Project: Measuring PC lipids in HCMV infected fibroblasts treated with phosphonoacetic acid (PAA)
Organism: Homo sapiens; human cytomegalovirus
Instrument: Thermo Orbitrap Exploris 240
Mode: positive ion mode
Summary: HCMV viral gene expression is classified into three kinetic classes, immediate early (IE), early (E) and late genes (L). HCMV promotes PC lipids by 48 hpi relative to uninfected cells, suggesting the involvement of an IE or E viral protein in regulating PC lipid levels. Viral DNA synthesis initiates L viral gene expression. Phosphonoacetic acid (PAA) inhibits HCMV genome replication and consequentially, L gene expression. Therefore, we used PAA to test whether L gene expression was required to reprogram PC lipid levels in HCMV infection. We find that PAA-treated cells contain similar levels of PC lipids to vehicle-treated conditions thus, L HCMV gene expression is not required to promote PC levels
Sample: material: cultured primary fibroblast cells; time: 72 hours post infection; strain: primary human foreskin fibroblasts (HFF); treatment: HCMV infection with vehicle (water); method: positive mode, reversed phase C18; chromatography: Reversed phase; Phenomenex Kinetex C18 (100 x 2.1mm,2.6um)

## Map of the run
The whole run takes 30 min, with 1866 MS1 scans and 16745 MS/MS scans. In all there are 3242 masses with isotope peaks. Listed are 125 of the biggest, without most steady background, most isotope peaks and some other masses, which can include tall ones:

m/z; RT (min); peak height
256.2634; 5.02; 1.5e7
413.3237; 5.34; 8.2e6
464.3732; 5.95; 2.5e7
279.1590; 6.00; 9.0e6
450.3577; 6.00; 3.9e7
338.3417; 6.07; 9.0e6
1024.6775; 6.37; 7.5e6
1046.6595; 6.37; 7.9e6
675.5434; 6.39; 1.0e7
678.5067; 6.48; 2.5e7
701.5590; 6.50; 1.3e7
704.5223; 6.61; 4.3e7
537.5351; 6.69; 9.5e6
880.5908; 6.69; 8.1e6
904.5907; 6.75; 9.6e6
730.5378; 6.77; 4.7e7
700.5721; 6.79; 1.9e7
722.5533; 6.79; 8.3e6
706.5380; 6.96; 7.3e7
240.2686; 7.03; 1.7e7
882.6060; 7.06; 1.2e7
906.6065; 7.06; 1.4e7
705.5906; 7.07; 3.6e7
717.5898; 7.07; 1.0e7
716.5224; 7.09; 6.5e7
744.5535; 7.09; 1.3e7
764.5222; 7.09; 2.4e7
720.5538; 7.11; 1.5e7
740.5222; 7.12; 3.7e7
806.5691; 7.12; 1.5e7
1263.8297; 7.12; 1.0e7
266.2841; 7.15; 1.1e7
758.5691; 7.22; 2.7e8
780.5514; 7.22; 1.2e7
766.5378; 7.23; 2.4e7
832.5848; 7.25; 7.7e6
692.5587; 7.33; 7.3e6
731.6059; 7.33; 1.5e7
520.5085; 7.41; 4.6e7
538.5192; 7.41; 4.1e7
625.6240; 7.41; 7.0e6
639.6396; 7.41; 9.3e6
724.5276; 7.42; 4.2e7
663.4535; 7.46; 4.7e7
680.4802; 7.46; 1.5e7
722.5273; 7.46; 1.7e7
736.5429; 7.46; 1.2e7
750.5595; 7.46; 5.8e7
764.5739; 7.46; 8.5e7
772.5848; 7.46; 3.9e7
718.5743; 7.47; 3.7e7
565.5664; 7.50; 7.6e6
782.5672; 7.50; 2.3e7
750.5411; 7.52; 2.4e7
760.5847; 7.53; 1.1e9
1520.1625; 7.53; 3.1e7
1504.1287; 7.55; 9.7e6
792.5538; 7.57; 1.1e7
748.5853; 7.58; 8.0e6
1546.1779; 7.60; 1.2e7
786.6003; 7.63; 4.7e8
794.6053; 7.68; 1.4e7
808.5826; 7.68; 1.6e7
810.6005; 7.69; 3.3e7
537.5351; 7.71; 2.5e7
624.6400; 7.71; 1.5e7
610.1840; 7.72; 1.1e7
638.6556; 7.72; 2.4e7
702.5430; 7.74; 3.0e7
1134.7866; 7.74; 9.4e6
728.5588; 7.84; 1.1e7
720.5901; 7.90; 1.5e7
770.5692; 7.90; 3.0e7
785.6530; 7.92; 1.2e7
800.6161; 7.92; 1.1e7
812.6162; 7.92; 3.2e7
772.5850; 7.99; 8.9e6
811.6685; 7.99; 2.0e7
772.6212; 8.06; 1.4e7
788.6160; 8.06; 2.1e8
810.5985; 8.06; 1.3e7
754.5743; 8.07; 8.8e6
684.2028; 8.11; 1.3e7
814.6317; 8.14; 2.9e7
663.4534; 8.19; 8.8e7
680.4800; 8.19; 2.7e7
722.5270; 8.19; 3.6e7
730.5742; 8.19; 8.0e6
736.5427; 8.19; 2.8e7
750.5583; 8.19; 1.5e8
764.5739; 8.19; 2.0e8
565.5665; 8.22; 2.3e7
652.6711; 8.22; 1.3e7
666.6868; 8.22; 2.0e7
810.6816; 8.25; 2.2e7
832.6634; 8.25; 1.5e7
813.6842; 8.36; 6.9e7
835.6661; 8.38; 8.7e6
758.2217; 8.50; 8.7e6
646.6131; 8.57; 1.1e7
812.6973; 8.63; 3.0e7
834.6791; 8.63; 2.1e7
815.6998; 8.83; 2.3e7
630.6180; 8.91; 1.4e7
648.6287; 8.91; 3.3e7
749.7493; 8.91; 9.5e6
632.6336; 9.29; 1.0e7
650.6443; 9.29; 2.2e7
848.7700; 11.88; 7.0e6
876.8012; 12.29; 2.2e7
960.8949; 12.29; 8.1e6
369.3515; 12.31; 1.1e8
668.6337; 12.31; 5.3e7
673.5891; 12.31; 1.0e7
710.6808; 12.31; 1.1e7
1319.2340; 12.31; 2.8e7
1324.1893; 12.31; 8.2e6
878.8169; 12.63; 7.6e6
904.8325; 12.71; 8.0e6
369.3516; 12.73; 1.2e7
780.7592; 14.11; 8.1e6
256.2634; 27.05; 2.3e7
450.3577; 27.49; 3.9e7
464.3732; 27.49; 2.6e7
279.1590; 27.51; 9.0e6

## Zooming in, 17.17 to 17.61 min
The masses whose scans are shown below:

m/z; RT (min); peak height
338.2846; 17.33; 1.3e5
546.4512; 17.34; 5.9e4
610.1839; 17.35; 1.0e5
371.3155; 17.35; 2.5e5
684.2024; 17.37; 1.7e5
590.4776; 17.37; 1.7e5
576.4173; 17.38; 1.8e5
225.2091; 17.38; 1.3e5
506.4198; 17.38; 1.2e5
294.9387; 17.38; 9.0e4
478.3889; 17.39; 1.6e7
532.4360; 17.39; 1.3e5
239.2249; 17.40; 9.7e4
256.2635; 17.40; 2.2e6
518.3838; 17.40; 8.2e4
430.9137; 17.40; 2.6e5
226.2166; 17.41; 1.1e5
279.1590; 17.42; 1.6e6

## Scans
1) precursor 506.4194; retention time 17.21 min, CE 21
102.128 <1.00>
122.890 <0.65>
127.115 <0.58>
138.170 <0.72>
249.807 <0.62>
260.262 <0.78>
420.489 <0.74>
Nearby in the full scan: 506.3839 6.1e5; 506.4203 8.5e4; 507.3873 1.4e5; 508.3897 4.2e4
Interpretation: Best ion formula, uncertain: C31H56NO4+. A better scan would help confirm this. Some main peaks are unassigned, so the spectrum may be mixed. The spectrum may be mixed.

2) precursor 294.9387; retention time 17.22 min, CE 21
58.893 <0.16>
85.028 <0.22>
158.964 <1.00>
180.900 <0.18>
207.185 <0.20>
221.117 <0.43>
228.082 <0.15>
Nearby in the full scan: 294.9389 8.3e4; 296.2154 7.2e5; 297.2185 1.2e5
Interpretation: Likely salt cluster ion.

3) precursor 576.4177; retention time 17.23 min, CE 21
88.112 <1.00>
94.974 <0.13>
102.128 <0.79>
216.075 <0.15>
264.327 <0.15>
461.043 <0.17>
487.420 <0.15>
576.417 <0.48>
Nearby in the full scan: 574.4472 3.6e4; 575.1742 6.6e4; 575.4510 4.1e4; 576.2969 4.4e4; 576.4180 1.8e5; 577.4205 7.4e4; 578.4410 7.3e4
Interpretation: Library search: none. Formula: undetermined.

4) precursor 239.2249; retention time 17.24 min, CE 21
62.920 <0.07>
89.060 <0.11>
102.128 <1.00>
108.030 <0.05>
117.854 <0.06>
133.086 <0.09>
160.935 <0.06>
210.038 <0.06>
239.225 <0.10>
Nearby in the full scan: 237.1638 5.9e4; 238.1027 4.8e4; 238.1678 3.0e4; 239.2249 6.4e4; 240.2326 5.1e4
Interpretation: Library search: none. Formula: undetermined.

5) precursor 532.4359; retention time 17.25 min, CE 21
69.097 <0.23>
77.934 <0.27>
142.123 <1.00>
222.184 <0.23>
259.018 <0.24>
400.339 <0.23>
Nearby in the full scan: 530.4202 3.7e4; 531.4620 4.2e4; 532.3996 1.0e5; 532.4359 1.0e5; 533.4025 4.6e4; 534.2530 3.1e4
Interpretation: Best ion formula, uncertain: C33H58NO4+. A better scan would help confirm this.
Annotated peaks:
  222.184 C14H24NO+
  142.123 C8H16NO+

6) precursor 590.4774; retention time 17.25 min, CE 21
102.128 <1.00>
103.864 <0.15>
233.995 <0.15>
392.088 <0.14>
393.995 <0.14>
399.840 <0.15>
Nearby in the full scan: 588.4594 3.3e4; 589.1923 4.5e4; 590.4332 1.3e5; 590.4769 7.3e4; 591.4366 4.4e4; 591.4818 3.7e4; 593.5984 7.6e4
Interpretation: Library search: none. Ranked ion formulas (unconfirmed): C36H64NO5+, score 0.11. The spectrum may be mixed.

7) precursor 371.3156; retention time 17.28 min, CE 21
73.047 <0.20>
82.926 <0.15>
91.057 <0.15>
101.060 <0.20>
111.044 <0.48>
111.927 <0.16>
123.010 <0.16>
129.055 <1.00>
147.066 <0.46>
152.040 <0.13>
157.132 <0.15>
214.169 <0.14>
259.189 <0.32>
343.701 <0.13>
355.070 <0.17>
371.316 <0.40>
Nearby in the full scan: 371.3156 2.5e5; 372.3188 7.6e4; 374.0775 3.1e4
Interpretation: Likely Di(2-ethylhexyl) adipate, CCCCC(CC)COC(=O)CCCCC(=O)OCC(CC)CCCC (C22H42O4, [M+H]+). Likely class: Fatty Acyls. A better scan would help confirm this.
Annotated peaks:
  371.316 C22H43O4+ precursor
  259.189 C14H27O4+ (*OC(=O)CCCCC(=O)OCC(CC)CCCC)
  147.066 C6H11O4+
  129.055 C6H9O3+
  111.044 C6H7O2+
  101.060 C5H9O2+
Chance of each structure for C22H42O4 [M+H]+:
  Di(2-ethylhexyl) adipate, CCCCC(CC)COC(=O)CCCCC(=O)OCC(CC)CCCC (70%)
  Dioctyl adipate, CCCCCCCCOC(=O)CCCCC(=O)OCCCCCCCC (6%)
  none of these (24%)

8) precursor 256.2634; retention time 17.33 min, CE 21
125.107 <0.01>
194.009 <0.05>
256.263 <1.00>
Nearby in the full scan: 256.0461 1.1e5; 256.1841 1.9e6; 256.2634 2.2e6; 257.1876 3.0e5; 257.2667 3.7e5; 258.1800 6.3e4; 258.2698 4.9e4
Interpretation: Ion formula C16H34NO+; adduct and structure open. May be an in-source fragment.

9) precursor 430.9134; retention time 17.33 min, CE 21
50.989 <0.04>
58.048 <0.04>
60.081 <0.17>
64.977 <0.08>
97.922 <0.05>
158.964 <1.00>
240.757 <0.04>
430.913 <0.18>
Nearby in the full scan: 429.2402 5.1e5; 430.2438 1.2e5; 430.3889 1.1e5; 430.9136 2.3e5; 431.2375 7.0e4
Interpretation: Likely salt cluster ion. A better scan would help confirm this. The spectrum may be mixed.

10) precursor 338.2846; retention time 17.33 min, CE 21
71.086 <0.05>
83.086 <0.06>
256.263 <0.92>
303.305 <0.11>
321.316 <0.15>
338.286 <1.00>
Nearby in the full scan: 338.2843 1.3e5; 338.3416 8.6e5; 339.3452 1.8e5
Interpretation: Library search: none. Formula: undetermined. The spectrum may be mixed.

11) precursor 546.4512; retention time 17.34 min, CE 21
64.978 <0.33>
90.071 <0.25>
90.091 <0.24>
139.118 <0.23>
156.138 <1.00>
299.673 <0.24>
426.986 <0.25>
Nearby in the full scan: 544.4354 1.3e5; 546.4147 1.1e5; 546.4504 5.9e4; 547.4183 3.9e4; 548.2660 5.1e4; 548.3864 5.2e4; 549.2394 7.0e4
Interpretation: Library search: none. Formula: undetermined. The spectrum may be mixed.

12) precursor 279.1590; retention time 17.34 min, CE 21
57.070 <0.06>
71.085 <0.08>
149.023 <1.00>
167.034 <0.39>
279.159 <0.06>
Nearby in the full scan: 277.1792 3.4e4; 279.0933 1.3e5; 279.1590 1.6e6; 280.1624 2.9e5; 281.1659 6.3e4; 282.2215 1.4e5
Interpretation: [M+H]+ of C16H22O4; best candidate, uncertain: MEHP, CCCCC(CC)COC(=O)c1ccccc1C(=O)O. Likely class: Benzene and substituted derivatives.
Annotated peaks:
  279.159 C16H23O4+ precursor
  167.034 C8H7O4+
  149.023 C8H5O3+
  71.085 C5H11+
  57.070 C4H9+
Chance of each structure for C16H22O4 [M+H]+:
  MEHP, CCCCC(CC)COC(=O)c1ccccc1C(=O)O (67%)
  Octyl hydrogen phthalate, CCCCCCCCOC(=O)c1ccccc1C(=O)O (4%)
  none of these (29%)

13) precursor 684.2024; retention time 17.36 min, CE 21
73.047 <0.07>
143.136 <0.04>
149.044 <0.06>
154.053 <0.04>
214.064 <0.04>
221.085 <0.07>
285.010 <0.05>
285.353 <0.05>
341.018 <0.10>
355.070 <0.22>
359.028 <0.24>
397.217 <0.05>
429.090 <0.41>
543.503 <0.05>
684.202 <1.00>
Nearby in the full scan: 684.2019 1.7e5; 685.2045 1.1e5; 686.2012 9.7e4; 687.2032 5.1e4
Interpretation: Likely siloxane background ion.

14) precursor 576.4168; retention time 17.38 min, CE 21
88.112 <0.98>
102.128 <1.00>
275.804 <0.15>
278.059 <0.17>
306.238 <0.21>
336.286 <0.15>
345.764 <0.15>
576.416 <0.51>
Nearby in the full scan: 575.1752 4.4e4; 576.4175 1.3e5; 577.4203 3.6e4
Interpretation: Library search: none. Formula: undetermined.

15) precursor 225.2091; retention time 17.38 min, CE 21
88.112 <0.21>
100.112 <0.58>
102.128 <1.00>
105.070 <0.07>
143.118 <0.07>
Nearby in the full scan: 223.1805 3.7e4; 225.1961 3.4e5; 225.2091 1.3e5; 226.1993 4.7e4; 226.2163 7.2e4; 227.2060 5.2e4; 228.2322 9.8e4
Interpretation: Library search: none. Formula: undetermined. The spectrum may be mixed.

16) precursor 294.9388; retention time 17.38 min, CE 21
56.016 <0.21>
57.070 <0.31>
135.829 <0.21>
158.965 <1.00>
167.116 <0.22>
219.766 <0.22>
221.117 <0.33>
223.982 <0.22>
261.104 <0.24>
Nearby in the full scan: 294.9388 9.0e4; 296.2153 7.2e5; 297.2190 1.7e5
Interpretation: Likely salt cluster ion. A better scan would help confirm this.

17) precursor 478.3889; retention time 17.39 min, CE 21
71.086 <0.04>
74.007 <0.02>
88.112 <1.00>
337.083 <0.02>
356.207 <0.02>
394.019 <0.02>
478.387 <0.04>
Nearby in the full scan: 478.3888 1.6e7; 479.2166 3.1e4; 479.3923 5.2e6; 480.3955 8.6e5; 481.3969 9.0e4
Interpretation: Best ion formula, uncertain: C29H52NO4+. Likely class: Steroids and steroid derivatives.
Annotated peaks:
  478.387 C29H52NO4+ precursor
  88.112 C5H14N+
  71.086 C5H11+

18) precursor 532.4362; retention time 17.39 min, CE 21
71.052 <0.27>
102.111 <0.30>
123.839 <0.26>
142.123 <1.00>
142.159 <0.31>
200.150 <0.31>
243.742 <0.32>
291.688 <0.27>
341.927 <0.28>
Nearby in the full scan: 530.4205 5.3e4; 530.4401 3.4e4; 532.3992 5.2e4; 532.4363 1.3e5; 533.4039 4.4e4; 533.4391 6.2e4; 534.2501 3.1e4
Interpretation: Best ion formula, uncertain: C33H58NO4+. A better scan would help confirm this. Some main peaks are unassigned, so the spectrum may be mixed.

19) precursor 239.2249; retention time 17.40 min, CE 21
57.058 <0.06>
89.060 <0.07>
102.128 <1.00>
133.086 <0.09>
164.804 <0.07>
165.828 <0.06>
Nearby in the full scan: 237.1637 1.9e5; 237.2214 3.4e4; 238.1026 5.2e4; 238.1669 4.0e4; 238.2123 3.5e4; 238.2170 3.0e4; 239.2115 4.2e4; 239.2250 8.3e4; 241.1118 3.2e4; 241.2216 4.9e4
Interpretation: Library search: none. Formula: undetermined.

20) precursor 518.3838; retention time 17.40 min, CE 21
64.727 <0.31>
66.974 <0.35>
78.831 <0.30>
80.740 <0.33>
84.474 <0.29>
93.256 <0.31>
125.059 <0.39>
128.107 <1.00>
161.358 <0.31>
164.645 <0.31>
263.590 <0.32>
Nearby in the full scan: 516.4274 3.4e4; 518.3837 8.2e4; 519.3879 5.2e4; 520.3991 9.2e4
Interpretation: Best ion formula, uncertain: C31H52NO5+. Some main peaks are unassigned, so the spectrum may be mixed.

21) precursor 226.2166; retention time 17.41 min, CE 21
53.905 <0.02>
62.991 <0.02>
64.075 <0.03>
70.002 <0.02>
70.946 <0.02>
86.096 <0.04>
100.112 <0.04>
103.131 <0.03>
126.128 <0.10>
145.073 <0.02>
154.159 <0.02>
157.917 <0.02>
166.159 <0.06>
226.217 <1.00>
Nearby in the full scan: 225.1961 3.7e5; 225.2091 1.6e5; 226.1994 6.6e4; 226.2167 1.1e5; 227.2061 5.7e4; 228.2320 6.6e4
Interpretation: Best ion formula, uncertain: C14H28NO+.
Annotated peaks:
  226.217 C14H28NO+ precursor
  166.159 C11H20N+ (C3H8O lost)
  154.159 C10H20N+ (C4H8O lost)
  126.128 C8H16N+
  100.112 C6H14N+
  86.096 C5H12N+

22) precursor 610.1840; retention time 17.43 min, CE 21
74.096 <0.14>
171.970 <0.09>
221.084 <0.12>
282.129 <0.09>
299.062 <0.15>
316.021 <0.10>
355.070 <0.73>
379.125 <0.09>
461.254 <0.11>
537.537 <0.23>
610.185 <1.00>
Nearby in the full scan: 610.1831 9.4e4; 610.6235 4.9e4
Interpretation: Likely siloxane background ion. A better scan would help confirm this.

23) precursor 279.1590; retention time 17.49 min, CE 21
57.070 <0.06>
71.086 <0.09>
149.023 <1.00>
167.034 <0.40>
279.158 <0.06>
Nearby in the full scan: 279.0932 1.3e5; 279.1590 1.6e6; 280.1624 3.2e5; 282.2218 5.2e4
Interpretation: [M+H]+ of C16H22O4; best candidate, uncertain: MEHP, CCCCC(CC)COC(=O)c1ccccc1C(=O)O. Likely class: Benzene and substituted derivatives.
Annotated peaks:
  279.158 C16H23O4+ precursor
  167.034 C8H7O4+
  149.023 C8H5O3+
  71.086 C5H11+
  57.070 C4H9+
Chance of each structure for C16H22O4 [M+H]+:
  MEHP, CCCCC(CC)COC(=O)c1ccccc1C(=O)O (67%)
  Octyl hydrogen phthalate, CCCCCCCCOC(=O)c1ccccc1C(=O)O (4%)
  none of these (29%)

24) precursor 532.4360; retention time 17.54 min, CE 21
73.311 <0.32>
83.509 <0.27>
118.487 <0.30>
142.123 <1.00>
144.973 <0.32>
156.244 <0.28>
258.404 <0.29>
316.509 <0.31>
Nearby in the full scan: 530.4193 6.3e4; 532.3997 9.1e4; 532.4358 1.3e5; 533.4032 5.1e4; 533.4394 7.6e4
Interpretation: Best ion formula, uncertain: C33H58NO4+. A better scan would help confirm this. Some main peaks are unassigned, so the spectrum may be mixed.

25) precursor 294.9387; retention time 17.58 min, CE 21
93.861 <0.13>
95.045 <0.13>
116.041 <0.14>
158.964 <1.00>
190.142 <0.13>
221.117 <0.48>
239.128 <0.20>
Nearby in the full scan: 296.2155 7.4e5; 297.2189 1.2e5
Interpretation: Likely salt cluster ion. A better scan would help confirm this.

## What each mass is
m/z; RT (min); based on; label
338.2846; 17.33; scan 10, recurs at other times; no label (perhaps background, or a peak's tail)
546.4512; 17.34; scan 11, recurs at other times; no label (perhaps background, or a peak's tail)
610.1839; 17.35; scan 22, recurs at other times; probably a siloxane background ion (perhaps background, or a peak's tail)
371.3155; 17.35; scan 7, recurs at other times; likely Di(2-ethylhexyl) adipate, C22H42O4 [M+H]+, usually a lab contaminant (perhaps background, or a peak's tail)
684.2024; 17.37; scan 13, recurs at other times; probably a siloxane background ion (perhaps background, or a peak's tail)
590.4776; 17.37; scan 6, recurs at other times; no label (perhaps background, or a peak's tail)
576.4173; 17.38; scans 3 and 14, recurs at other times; no label (perhaps background, or a peak's tail)
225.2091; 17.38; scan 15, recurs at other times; no label (perhaps background, or a peak's tail)
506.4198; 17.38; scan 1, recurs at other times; tentatively C31H56NO4+ (the spectrum may be mixed) (perhaps background, or a peak's tail)
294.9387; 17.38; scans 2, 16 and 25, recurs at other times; probably a salt cluster ion (perhaps background, or a peak's tail)
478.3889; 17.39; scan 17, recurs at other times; tentatively C29H52NO4+ (perhaps background, or a peak's tail)
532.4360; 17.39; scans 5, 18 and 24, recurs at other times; tentatively C33H58NO4+ (perhaps background, or a peak's tail)
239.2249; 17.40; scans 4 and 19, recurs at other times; no label (perhaps background, or a peak's tail)
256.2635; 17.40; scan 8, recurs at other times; probably C16H34NO+ (perhaps background, or a peak's tail)
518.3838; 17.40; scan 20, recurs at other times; tentatively C31H52NO5+ (the spectrum may be mixed) (perhaps background, or a peak's tail)
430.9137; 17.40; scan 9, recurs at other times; probably a salt cluster ion (perhaps background, or a peak's tail)
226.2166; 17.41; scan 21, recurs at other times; tentatively C14H28NO+ (perhaps background, or a peak's tail)
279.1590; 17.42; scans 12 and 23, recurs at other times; tentatively MEHP, C16H22O4 [M+H]+, usually a lab contaminant (perhaps background, or a peak's tail)